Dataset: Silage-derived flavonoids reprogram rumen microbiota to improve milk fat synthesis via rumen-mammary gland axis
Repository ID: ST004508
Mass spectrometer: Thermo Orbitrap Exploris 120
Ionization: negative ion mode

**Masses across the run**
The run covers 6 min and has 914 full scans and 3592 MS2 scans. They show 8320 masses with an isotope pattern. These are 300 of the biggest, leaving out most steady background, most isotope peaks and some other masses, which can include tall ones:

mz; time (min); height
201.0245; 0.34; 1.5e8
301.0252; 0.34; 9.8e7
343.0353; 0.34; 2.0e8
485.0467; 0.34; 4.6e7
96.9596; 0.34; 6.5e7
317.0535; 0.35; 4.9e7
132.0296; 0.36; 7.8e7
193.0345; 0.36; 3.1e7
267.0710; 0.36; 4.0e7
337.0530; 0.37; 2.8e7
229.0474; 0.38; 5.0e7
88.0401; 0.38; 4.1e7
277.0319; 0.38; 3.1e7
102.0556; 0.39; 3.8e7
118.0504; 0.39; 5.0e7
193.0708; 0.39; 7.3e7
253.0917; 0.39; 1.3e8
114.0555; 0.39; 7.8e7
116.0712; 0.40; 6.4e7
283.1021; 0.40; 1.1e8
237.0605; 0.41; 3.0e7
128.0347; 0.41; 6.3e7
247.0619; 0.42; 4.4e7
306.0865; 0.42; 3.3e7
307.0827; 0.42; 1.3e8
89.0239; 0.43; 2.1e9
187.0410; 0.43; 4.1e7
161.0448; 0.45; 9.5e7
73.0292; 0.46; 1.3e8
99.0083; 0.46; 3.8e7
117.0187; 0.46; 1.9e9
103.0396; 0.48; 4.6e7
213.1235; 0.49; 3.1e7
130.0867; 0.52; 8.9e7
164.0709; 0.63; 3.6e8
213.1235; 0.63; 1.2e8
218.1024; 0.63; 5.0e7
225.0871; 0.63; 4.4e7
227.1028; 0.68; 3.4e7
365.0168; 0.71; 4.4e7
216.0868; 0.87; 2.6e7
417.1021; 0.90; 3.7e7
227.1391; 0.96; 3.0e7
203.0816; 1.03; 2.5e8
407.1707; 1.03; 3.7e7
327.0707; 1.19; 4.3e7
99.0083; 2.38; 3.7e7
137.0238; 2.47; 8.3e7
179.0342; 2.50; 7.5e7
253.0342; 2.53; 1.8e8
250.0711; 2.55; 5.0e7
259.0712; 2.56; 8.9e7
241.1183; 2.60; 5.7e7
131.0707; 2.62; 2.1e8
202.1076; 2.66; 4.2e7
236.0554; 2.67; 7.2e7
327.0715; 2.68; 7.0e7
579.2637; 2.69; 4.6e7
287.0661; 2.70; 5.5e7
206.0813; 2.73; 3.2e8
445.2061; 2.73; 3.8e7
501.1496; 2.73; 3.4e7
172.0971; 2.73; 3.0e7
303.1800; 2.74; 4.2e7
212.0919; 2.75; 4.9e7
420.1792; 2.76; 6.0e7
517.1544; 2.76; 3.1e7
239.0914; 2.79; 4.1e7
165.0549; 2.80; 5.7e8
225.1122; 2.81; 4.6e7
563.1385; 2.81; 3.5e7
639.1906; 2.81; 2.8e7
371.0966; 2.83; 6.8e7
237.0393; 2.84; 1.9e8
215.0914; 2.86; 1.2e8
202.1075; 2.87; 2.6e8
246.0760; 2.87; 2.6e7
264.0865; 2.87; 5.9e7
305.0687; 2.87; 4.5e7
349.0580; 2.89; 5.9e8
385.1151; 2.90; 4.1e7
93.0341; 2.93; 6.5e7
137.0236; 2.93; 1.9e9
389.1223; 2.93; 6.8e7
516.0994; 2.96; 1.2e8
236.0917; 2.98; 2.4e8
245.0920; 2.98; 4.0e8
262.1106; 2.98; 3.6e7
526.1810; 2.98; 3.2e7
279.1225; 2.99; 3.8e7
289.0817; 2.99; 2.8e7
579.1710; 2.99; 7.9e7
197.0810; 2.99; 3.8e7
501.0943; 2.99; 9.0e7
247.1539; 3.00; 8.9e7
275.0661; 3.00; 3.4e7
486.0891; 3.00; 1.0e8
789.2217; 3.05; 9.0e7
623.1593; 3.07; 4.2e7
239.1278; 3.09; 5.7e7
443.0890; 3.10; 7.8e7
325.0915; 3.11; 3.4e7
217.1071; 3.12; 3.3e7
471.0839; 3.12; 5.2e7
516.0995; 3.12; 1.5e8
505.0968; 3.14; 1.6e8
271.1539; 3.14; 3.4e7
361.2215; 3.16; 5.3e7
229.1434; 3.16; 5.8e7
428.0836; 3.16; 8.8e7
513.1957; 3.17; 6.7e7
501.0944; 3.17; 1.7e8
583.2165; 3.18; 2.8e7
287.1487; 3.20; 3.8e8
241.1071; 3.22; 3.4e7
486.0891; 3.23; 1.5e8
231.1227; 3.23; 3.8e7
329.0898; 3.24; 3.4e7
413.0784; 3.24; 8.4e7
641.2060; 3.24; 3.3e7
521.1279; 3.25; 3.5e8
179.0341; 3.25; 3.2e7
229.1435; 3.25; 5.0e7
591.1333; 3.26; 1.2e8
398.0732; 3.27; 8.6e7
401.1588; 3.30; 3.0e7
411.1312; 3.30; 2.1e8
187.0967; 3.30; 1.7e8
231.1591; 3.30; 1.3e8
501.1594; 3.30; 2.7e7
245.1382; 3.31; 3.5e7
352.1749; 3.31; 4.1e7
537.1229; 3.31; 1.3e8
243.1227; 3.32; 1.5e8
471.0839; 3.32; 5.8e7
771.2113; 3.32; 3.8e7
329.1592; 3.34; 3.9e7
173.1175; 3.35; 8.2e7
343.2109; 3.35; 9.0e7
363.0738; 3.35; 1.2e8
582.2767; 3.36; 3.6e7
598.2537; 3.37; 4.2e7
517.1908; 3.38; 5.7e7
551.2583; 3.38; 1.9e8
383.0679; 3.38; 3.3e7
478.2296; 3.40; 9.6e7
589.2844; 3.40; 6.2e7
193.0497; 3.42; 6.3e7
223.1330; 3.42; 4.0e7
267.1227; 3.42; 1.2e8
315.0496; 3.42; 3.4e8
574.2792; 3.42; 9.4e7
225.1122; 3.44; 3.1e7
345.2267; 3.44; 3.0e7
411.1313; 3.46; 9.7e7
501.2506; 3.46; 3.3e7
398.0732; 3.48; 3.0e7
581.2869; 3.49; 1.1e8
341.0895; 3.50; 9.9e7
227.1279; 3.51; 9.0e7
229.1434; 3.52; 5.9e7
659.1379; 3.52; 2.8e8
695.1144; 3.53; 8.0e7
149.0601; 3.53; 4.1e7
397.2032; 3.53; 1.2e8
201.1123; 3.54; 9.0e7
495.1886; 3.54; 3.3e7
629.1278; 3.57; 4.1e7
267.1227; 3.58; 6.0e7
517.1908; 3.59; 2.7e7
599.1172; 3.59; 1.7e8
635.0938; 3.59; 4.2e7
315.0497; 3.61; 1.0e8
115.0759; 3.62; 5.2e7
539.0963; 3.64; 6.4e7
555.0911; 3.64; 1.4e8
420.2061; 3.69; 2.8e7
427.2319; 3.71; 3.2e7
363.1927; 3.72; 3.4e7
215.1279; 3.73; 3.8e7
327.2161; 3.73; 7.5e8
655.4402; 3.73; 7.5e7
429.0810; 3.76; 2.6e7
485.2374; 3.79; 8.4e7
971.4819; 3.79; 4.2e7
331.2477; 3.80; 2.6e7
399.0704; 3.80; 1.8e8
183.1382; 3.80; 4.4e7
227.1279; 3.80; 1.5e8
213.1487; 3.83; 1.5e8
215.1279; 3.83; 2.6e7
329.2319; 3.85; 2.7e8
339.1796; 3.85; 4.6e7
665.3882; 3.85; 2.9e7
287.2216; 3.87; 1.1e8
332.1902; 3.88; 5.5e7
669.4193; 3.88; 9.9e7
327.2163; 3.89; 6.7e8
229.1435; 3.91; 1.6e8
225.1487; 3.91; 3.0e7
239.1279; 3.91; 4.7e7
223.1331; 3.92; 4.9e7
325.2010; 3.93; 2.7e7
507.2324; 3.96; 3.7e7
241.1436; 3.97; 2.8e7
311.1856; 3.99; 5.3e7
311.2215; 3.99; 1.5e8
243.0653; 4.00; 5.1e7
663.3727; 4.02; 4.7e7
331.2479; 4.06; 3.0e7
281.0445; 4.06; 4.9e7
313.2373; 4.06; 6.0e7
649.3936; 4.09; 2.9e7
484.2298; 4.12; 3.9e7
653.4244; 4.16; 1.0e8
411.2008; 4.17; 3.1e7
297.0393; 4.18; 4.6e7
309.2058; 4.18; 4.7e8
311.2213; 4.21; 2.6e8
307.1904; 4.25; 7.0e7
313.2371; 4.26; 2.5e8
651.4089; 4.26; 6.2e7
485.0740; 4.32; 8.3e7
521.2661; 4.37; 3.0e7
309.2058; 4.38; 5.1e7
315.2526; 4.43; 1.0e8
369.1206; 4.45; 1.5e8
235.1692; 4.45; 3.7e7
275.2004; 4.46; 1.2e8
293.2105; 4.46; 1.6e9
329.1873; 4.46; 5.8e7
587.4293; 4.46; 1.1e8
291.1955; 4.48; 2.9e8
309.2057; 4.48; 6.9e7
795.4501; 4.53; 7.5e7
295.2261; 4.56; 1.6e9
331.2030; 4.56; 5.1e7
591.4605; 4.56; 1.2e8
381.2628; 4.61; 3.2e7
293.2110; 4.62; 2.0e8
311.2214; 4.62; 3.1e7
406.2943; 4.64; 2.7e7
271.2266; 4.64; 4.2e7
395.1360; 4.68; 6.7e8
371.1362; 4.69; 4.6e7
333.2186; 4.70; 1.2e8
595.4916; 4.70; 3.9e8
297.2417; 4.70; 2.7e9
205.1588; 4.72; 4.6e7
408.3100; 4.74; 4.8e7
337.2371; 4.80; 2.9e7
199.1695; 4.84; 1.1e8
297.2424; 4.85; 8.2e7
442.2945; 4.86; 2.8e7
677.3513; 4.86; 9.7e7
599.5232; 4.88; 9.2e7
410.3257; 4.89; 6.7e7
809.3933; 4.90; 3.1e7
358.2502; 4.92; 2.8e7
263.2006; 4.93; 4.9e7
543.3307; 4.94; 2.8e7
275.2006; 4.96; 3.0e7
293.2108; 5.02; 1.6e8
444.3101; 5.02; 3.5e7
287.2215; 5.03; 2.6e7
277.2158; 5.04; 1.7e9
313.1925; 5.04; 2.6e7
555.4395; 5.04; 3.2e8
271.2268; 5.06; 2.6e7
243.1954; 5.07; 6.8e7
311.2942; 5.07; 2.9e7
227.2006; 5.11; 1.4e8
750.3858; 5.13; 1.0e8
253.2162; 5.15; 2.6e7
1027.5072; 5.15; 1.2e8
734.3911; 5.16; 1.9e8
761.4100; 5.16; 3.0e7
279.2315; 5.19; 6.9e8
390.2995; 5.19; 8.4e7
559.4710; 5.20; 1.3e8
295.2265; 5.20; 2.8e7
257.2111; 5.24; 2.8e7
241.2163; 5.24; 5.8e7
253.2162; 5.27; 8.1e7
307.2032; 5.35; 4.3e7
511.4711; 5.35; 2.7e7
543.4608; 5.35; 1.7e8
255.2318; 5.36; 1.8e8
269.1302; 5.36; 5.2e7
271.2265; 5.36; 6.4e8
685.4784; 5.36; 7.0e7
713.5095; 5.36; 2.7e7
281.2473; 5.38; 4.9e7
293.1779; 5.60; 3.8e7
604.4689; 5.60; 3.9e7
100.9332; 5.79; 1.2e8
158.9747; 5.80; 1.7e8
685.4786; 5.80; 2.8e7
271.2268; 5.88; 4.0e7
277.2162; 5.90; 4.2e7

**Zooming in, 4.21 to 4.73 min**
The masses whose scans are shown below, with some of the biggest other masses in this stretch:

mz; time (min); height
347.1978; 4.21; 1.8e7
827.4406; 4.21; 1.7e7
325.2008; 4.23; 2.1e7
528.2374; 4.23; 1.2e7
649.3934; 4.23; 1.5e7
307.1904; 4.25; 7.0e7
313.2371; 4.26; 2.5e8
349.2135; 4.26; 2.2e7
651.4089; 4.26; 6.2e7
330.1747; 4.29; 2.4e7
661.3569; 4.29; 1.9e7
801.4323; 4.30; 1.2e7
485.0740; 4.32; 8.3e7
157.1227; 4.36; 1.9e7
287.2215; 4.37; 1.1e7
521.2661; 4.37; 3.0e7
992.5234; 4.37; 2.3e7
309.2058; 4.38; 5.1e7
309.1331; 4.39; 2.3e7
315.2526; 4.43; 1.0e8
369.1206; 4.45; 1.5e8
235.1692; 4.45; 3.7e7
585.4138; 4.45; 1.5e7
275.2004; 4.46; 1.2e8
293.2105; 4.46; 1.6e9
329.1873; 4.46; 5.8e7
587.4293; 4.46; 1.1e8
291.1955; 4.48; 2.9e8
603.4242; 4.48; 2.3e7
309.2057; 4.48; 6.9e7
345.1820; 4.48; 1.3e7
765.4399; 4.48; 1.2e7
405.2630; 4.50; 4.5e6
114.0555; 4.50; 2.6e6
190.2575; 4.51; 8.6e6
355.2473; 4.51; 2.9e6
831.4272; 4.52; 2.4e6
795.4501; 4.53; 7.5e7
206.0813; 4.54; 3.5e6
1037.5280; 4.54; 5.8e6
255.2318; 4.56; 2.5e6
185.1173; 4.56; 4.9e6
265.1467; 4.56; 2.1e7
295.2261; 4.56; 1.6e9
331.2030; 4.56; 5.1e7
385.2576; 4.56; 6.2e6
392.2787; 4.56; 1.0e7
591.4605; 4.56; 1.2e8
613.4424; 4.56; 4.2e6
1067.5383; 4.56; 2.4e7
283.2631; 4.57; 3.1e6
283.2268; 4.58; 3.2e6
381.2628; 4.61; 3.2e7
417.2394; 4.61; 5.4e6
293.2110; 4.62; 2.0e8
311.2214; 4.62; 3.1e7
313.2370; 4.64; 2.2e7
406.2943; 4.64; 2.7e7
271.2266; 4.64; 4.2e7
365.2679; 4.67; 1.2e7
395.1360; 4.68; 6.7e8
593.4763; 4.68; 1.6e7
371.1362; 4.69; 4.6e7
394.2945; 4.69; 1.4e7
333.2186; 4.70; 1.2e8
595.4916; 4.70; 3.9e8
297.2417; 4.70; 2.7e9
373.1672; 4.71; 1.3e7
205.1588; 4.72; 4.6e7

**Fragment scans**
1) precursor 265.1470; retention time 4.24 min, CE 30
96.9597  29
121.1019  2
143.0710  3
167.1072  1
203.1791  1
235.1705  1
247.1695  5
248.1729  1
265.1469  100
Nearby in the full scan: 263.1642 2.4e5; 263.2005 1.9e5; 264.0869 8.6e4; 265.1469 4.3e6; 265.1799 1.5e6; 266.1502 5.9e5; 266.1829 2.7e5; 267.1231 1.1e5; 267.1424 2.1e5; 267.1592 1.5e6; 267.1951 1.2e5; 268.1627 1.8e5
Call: [M-H]- of C12H26O4S; a weak lead is Dodecyl sulfate, CCCCCCCCCCCCOS(=O)(=O)O or something close to it. Class: Organic sulfuric acids and derivatives.
Fragment ions: 265.1469 = C12H25O4S- (precursor) | 143.0710 = C7H11O3- | 121.1019 = C9H13- | 96.9597 = HO4S-

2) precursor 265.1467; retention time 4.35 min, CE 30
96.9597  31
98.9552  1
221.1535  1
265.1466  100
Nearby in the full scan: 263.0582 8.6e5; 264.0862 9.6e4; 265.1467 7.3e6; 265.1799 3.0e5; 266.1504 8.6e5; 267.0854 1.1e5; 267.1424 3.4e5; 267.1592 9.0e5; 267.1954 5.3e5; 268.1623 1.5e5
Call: C12H25O4S-; most likely C12H26O4S as [M-H]-. No structure assigned. Class: Organic sulfuric acids and derivatives.
Fragment ions: 265.1466 = C12H25O4S- (precursor) | 96.9597 = HO4S-

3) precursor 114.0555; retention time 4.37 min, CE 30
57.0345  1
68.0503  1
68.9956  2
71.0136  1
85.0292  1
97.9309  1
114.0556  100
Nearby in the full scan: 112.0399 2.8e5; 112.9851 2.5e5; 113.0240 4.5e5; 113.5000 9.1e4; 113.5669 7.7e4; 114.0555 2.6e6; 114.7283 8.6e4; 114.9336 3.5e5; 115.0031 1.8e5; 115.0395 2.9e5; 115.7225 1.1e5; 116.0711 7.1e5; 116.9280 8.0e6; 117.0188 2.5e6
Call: The ion is C5H8NO2-. Class: Carboxylic acids and derivatives.
Fragment ions: 114.0556 = C5H8NO2- (precursor) | 85.0292 = C4H5O2- loss of CH3N | 71.0136 = C3H3O2- loss of C2H5N | 68.0503 = C4H6N- loss of CH2O2 | 57.0345 = C3H5O- loss of C2H3NO

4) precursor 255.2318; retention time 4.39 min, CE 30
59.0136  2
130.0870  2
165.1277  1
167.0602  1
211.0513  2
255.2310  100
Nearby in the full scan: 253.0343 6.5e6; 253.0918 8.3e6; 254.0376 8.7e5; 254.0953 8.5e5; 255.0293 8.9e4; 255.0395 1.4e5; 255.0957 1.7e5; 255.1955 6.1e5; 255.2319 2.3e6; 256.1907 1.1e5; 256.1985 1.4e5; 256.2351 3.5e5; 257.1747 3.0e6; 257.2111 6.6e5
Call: C16H31O2-; most likely C16H32O2 as [M-H]-. No structure assigned.

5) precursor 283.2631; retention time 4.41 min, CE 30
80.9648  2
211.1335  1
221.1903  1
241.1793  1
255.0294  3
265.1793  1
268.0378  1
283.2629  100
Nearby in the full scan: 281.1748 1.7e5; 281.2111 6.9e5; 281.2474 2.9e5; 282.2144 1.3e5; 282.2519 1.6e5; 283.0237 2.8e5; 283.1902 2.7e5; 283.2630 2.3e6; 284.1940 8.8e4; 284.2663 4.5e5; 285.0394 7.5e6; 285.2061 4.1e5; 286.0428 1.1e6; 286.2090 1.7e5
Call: Ion formula probably C18H35O2-. May be an in-source fragment.

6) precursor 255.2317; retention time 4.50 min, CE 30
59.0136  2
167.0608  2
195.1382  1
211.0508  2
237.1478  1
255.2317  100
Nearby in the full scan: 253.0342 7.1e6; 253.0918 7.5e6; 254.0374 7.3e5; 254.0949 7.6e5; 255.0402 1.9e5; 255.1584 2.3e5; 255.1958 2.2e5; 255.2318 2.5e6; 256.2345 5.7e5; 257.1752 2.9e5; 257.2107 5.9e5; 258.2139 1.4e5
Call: C16H31O2-; most likely C16H32O2 as [M-H]-. No structure assigned.

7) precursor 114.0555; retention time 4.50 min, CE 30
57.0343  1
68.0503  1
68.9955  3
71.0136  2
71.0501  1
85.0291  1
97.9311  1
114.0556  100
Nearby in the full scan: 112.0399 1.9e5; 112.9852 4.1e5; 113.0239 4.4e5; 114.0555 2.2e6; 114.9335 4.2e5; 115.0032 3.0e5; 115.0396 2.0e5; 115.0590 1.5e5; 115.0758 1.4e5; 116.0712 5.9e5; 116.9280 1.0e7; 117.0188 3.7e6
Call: The ion is C5H8NO2-. Class: Carboxylic acids and derivatives.
Fragment ions: 114.0556 = C5H8NO2- (precursor) | 85.0291 = C4H5O2- loss of CH3N | 71.0501 = C4H7O- loss of HNCO | 71.0136 = C3H3O2- loss of C2H5N | 68.0503 = C4H6N- loss of CH2O2 | 57.0343 = C3H5O- loss of C2H3NO

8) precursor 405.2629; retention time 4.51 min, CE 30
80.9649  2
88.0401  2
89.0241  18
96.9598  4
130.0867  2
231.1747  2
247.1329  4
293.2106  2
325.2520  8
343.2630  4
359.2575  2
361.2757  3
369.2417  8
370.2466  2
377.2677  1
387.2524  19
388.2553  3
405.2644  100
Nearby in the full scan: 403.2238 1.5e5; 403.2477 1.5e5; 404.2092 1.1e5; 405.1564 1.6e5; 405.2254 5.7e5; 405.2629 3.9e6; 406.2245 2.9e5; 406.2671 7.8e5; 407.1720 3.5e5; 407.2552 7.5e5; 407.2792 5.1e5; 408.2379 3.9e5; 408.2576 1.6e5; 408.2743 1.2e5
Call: The ion is C24H37O5-.
Fragment ions: 405.2644 = C24H37O5- (precursor) | 387.2524 = C24H35O4- loss of H2O | 377.2677 = C23H37O4- loss of CO | 369.2417 = C24H33O3- loss of 2 H2O | 359.2575 = C23H35O3- loss of CH2O2 | 343.2630 = C23H35O2- loss of CH2O3 | 325.2520 = C23H33O- loss of CH4O4 | 293.2106 = C18H29O3- | 247.1329 = C15H19O3- | 231.1747 = C16H23O- | 89.0241 = C3H5O3-

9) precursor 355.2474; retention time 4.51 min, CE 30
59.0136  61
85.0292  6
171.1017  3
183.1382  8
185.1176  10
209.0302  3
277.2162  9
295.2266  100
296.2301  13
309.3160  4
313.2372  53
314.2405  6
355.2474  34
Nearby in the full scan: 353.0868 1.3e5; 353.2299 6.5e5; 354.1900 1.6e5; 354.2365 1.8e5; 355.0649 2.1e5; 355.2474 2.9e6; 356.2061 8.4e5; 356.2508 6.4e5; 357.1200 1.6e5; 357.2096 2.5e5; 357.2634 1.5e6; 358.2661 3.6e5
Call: The ion is C20H35O5-.
Fragment ions: 355.2474 = C20H35O5- (precursor) | 313.2372 = C18H33O4- loss of C2H2O | 295.2266 = C18H31O3- loss of C2H4O2 | 277.2162 = C18H29O2- loss of C2H6O3 | 185.1176 = C10H17O3- | 183.1382 = C11H19O2- | 85.0292 = C4H5O2- | 59.0136 = C2H3O2-

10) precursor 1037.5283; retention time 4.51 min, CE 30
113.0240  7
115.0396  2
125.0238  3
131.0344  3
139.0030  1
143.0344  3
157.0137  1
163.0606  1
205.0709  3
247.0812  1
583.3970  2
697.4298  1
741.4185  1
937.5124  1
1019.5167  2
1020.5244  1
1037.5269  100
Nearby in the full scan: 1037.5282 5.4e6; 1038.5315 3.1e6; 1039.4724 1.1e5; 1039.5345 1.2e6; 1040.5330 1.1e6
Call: C53H81O20-; most likely C53H82O20 as [M-H]-. No structure assigned. Class: Organooxygen compounds.
Fragment ions: 1037.5269 = C53H81O20- (precursor) | 1019.5167 = C53H79O19- loss of H2O | 937.5124 = C49H77O17- | 741.4185 = C42H61O11- | 697.4298 = C41H61O9- | 583.3970 = C36H55O6- | 247.0812 = C10H15O7- | 205.0709 = C8H13O6- | 163.0606 = C6H11O5- | 157.0137 = C6H5O5- | 143.0344 = C6H7O4- | 131.0344 = C5H7O4- | 125.0238 = C6H5O3- | 115.0396 = C5H7O3- | 113.0240 = C5H5O3-
Structure candidates for C53H82O20 [M-H]-, most likely first: 3-Rha(1-2)Ara(1-2)GluA-22-DDMP Soyasaponenol B (NMR), CC1=C(O)C(=O)CC(OC2CC(C)(C)CC3C4=CCC5C6(C)CCC(OC7OC(C(=O)O)C(O)C(O)C7OC7OCC(O)C(O)C7OC7OC(C)C(O)C(O)C7O)C(C)(CO)C6CCC5(C)C4(C)CCC23C)O1 25% | other 75%

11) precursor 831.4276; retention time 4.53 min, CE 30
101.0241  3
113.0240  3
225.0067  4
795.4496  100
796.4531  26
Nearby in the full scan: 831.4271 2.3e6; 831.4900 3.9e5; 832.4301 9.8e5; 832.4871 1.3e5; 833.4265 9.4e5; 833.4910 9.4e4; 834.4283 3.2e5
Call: C42H68ClO14-; most likely C42H68O14 as [M+Cl]-. No structure assigned. This ion alone may not settle the call.
Fragment ions: 795.4496 = C42H67O14- loss of HCl

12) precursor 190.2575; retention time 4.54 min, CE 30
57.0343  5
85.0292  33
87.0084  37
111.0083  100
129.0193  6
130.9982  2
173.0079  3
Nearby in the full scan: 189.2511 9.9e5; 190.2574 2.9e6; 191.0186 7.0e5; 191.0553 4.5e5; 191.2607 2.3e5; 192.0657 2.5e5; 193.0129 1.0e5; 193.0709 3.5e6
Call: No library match. No formula scored well.

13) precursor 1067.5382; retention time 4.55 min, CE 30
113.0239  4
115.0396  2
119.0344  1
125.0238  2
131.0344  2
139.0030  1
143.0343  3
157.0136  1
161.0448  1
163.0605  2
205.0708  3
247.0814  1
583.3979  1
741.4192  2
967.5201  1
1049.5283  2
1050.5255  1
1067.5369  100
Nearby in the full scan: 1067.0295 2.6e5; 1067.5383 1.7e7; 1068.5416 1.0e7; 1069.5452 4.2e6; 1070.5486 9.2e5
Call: The ion is C54H83O21-. Class: Prenol lipids.
Fragment ions: 1067.5369 = C54H83O21- (precursor) | 1049.5283 = C54H81O20- loss of H2O | 741.4192 = C42H61O11- | 247.0814 = C10H15O7- | 205.0708 = C8H13O6- | 163.0605 = C6H11O5- | 161.0448 = C6H9O5- | 157.0136 = C6H5O5- | 143.0343 = C6H7O4- | 131.0344 = C5H7O4- | 125.0238 = C6H5O3- | 119.0344 = C4H7O4- | 115.0396 = C5H7O3- | 113.0239 = C5H5O3-

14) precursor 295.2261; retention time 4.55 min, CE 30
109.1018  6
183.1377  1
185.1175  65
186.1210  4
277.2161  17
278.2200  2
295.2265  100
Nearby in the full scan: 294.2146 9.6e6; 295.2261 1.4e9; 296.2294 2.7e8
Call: The ion is C18H31O3-. Class: Fatty Acyls.
Fragment ions: 295.2265 = C18H31O3- (precursor) | 277.2161 = C18H29O2- loss of H2O | 185.1175 = C10H17O3- | 109.1018 = C8H13-

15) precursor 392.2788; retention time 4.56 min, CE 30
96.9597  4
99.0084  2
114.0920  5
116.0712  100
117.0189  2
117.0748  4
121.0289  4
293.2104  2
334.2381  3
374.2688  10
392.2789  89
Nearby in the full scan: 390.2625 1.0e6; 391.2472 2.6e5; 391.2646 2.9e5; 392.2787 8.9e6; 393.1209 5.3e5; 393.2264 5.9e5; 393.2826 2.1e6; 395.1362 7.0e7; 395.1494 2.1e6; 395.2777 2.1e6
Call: C23H38NO4-; most likely C23H39NO4 as [M-H]-. No structure assigned. Class: Carboxylic acids and derivatives.
Fragment ions: 392.2789 = C23H38NO4- (precursor) | 374.2688 = C23H36NO3- loss of H2O | 116.0712 = C5H10NO2- | 114.0920 = C6H12NO-

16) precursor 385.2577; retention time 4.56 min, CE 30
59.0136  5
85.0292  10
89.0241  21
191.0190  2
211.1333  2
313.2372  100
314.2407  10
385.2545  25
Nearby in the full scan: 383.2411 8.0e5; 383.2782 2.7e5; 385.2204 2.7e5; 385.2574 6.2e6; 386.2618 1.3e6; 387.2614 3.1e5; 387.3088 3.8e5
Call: The ion is C21H37O6-.
Fragment ions: 385.2545 = C21H37O6- (precursor) | 313.2372 = C18H33O4- loss of C3H4O2 | 89.0241 = C3H5O3- | 85.0292 = C4H5O2- | 59.0136 = C2H3O2-

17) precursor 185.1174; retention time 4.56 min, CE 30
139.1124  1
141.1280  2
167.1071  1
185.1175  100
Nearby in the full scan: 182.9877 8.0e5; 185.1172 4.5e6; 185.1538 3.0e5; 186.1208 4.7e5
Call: Elutes with scan 14, which has this ion among its fragments, so it may be a piece formed before the scan. Going by this scan only: The ion is C10H17O3-.
Fragment ions: 185.1175 = C10H17O3- (precursor) | 167.1071 = C10H15O2- loss of H2O | 141.1280 = C9H17O- loss of CO2 | 139.1124 = C9H15O- loss of CH2O2

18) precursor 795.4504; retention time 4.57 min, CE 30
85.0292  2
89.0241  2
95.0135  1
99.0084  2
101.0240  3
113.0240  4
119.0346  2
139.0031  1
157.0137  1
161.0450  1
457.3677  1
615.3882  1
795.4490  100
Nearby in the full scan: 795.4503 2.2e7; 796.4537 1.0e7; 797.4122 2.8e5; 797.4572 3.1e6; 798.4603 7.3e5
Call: Elutes with scan 11, and the two masses fit one molecule, C42H68O14, as [M+Cl]- there and [M-H]- here. So this ion is probably C42H67O14-.
Fragment ions: 795.4490 = C42H67O14- (precursor) | 615.3882 = C36H55O8- | 457.3677 = C30H49O3- | 161.0450 = C6H9O5- | 157.0137 = C6H5O5- | 119.0346 = C4H7O4- | 113.0240 = C5H5O3- | 101.0240 = C4H5O3- | 99.0084 = C4H3O3- | 95.0135 = C5H3O2- | 89.0241 = C3H5O3- | 85.0292 = C4H5O2-

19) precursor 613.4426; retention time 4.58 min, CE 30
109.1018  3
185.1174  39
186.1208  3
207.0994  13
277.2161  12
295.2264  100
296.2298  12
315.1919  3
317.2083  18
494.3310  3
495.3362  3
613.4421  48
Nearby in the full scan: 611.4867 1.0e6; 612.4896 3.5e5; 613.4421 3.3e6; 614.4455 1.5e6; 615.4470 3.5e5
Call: Comes out with scan 14, and the two masses fit one molecule, C18H32O3, as [M-H]- there and [2M+Na-2H]- here. So this ion is probably C36H62NaO6-.
Fragment ions: 613.4421 = C36H62NaO6- (precursor) | 317.2083 = C18H30NaO3- | 295.2264 = C18H31O3- | 277.2161 = C18H29O2- | 207.0994 = C10H16NaO3- | 185.1174 = C10H17O3-

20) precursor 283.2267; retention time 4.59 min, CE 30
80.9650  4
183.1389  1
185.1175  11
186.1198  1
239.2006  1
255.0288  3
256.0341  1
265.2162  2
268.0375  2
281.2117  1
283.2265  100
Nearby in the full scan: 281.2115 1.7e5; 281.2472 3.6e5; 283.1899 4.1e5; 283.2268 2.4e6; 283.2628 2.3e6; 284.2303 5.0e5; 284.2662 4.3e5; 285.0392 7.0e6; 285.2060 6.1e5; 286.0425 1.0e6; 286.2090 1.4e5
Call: Tentatively the lipid FA 17:1;O (C17H32O3, [M-H]-). The spectrum may be mixed.
Fragment ions: 283.2265 = C17H31O3- (precursor) | 265.2162 = C17H29O2- loss of H2O | 239.2006 = C15H27O2- loss of C2H4O | 185.1175 = C10H17O3- loss of C7H14 | 183.1389 = C11H19O2-

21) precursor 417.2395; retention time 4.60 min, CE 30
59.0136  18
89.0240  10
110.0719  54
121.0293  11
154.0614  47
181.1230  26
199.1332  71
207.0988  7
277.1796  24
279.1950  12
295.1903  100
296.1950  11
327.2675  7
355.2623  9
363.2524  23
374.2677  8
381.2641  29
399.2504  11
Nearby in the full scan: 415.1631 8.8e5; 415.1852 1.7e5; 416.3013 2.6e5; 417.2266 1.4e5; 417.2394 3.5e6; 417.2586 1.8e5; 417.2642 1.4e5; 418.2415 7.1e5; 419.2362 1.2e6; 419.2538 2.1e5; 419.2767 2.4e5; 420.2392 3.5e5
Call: Ion formula probably C22H38ClO5-. This ion alone may not settle the call.
Fragment ions: 381.2641 = C22H37O5- loss of HCl | 363.2524 = C22H35O4- | 295.1903 = C17H27O4- | 279.1950 = C17H27O3- | 199.1332 = C11H19O3- | 181.1230 = C11H17O2- | 121.0293 = C7H5O2- | 89.0240 = C3H5O3- | 59.0136 = C2H3O2-

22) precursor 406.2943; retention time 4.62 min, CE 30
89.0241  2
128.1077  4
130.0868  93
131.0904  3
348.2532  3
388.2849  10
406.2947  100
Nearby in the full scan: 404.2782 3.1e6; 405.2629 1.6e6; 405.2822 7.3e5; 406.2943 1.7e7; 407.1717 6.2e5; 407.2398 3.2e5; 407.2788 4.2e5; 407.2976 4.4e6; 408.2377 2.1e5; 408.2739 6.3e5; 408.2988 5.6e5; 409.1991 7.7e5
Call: C24H40NO4-; most likely C24H41NO4 as [M-H]-. No structure assigned. Class: Carboxylic acids and derivatives.
Fragment ions: 406.2947 = C24H40NO4- (precursor) | 388.2849 = C24H38NO3- loss of H2O | 130.0868 = C6H12NO2- | 128.1077 = C7H14NO-

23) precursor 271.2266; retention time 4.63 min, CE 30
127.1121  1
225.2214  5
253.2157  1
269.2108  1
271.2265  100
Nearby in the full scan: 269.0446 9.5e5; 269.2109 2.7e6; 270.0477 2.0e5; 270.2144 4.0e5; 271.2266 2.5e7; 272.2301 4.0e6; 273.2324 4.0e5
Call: The ion is C16H31O3-. Class: Fatty Acyls.
Fragment ions: 271.2265 = C16H31O3- (precursor) | 253.2157 = C16H29O2- loss of H2O | 225.2214 = C15H29O- loss of CH2O2 | 127.1121 = C8H15O-

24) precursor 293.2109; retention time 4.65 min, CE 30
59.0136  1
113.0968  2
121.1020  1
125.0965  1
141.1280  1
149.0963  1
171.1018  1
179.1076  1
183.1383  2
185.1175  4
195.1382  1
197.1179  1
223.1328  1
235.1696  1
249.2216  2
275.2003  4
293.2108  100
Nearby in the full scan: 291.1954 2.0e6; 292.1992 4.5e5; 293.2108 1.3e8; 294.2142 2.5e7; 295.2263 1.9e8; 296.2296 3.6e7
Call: The ion is C18H29O3-. Class: Fatty Acyls.
Fragment ions: 293.2108 = C18H29O3- (precursor) | 275.2003 = C18H27O2- loss of H2O | 249.2216 = C17H29O- loss of CO2 | 235.1696 = C15H23O2- loss of C3H6O | 223.1328 = C13H19O3- loss of C5H10 | 197.1179 = C11H17O3- loss of C7H12 | 195.1382 = C12H19O2- loss of C6H10O | 185.1175 = C10H17O3- | 183.1383 = C11H19O2- | 179.1076 = C11H15O2- | 171.1018 = C9H15O3- | 149.0963 = C10H13O- | 141.1280 = C9H17O- | 125.0965 = C8H13O- | 121.1020 = C9H13- | 113.0968 = C7H13O- | 59.0136 = C2H3O2-

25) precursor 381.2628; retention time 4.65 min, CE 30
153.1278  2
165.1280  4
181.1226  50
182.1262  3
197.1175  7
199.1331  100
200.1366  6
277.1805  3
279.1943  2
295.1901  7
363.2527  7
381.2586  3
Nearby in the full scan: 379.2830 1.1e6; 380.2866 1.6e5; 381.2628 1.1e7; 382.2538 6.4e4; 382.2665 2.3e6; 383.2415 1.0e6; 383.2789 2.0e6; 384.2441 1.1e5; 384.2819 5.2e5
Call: The ion is C22H37O5-.
Fragment ions: 381.2586 = C22H37O5- (precursor) | 363.2527 = C22H35O4- loss of H2O | 295.1901 = C17H27O4- loss of C5H10O | 199.1331 = C11H19O3- | 197.1175 = C11H17O3- | 181.1226 = C11H17O2-

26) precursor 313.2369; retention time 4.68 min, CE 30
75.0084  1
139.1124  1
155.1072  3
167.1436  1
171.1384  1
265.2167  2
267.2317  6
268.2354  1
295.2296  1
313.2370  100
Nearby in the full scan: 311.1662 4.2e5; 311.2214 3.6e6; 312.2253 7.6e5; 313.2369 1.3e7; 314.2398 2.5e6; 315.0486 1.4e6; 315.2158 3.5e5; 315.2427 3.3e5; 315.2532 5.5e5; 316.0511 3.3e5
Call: The ion is C18H33O4-. Class: Fatty Acyls.
Fragment ions: 313.2370 = C18H33O4- (precursor) | 267.2317 = C17H31O2- loss of CH2O2 | 265.2167 = C17H29O2- loss of CH4O2 | 171.1384 = C10H19O2- | 167.1436 = C11H19O- | 155.1072 = C9H15O2- | 139.1124 = C9H15O- | 75.0084 = C2H3O3-

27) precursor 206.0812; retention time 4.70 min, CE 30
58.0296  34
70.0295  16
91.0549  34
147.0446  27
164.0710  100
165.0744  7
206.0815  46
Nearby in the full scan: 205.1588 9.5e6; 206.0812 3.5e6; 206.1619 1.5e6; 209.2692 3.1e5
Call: Level 2: N-acetylphenylalanine | C11H13NO3 | [M-H]- | CC(=O)NC(Cc1ccccc1)C(=O)O. Belongs to Carboxylic acids and derivatives.
Fragment ions: 206.0815 = C11H12NO3- (precursor) | 164.0710 = C9H10NO2- loss of C2H2O | 147.0446 = C9H7O2- loss of C2H5NO | 91.0549 = C7H7- | 70.0295 = C3H4NO- | 58.0296 = C2H4NO-

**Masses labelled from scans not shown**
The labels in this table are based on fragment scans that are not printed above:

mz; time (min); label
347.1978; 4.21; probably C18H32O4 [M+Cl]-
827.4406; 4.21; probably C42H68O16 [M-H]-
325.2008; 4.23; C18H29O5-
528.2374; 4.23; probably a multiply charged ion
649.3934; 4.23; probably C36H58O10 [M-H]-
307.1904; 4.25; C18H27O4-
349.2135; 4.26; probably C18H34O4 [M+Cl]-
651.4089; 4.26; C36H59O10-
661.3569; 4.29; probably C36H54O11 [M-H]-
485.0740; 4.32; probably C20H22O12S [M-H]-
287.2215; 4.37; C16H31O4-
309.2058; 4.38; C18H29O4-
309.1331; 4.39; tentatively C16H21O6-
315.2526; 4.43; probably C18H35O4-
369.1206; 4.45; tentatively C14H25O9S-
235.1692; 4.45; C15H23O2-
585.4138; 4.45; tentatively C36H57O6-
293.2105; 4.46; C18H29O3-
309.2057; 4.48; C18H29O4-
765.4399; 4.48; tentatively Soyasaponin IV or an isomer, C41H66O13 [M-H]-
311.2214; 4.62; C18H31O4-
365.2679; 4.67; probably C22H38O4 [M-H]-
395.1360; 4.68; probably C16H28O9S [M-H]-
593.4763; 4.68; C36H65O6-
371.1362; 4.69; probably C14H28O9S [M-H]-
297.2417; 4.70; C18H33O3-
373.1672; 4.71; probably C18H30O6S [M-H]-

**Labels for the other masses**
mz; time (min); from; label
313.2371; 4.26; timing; probably [M-H]- of the molecule that gives 349.2135 (C18H34O4)
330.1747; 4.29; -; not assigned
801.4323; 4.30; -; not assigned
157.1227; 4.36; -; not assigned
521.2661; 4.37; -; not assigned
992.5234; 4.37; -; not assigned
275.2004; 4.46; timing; probably [M-H-H2O]- of the molecule that gives 293.2105 (C18H30O3)
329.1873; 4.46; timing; probably [M+Cl]- of the molecule that gives 293.2105 (C18H30O3)
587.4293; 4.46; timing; probably [2M-H]- of the molecule that gives 293.2105 (C18H30O3)
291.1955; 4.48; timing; probably [M-H-H2O]- of the molecule that gives 309.2057 (C18H30O4)
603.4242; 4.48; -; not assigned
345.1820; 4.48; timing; probably [M+Cl]- of the molecule that gives 309.2057 (C18H30O4)
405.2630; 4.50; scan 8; C24H37O5-
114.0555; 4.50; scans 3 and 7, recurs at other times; C5H8NO2- (perhaps background, or a peak's tail)
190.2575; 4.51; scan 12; not assigned
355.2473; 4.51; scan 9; C20H35O5-
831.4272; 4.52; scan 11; probably C42H68O14 [M+Cl]-
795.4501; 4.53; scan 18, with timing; probably [M-H]- of the molecule that gives 831.4272 (C42H68O14)
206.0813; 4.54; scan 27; putatively N-acetylphenylalanine, C11H13NO3 [M-H]-
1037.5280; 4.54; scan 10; probably C53H82O20 [M-H]-
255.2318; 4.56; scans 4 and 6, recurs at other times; probably C16H32O2 [M-H]- (perhaps background, or a peak's tail)
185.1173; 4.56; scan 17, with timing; C10H17O3-, probably an in-source fragment of the molecule that gives 295.2261 (C18H32O3)
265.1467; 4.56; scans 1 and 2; tentatively Dodecyl sulfate or an isomer, C12H26O4S [M-H]-, usually a lab contaminant
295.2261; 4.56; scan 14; C18H31O3-, which with 331.2030, 591.4605, 613.4424 and 185.1173 fits [M-H]- of C18H32O3
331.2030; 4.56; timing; probably [M+Cl]- of the molecule that gives 295.2261 (C18H32O3)
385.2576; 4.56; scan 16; C21H37O6-
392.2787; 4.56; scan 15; probably C23H39NO4 [M-H]-
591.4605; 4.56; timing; probably [2M-H]- of the molecule that gives 295.2261 (C18H32O3)
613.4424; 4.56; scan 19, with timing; probably [2M+Na-2H]- of the molecule that gives 295.2261 (C18H32O3)
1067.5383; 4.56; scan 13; C54H83O21-
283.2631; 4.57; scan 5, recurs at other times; tentatively C18H35O2- (perhaps background, or a peak's tail)
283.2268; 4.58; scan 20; tentatively FA 17:1;O, C17H32O3 [M-H]- (the spectrum may be mixed)
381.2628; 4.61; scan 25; C22H37O5-
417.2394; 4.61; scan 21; tentatively C22H38ClO5-
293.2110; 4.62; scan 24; C18H29O3-
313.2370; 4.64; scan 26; C18H33O4-
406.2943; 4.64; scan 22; probably C24H41NO4 [M-H]-
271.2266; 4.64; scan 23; C16H31O3-
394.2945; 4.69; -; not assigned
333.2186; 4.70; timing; probably [M+Cl]- of the molecule that gives 297.2417 (C18H34O3)
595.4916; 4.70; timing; probably [2M-H]- of the molecule that gives 297.2417 (C18H34O3)
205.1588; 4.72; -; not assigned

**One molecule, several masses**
- At 4.26 min, 2 masses probably come from one molecule, C18H34O4: 349.2135 [M+Cl]- and 313.2371 [M-H]-.
- At 4.46 min, 4 masses probably come from one molecule, C18H30O3: 293.2105 [M-H]-, 329.1873 [M+Cl]-, 275.2004 [M-H-H2O]- and 587.4293 [2M-H]-.
- At 4.48 min, 3 masses probably come from one molecule, C18H30O4: 309.2057 [M-H]-, 345.1820 [M+Cl]- and 291.1955 [M-H-H2O]-.
- At 4.52 min, 2 masses probably come from one molecule, C42H68O14: 831.4272 [M+Cl]- and 795.4501 [M-H]-.
- At 4.56 min, 5 masses probably come from one molecule, C18H32O3: 295.2261 [M-H]-, 331.2030 [M+Cl]-, 591.4605 [2M-H]-, 613.4424 [2M+Na-2H]- and 185.1173 fragment.
- At 4.70 min, 3 masses probably come from one molecule, C18H34O3: 297.2417 [M-H]-, 333.2186 [M+Cl]- and 595.4916 [2M-H]-.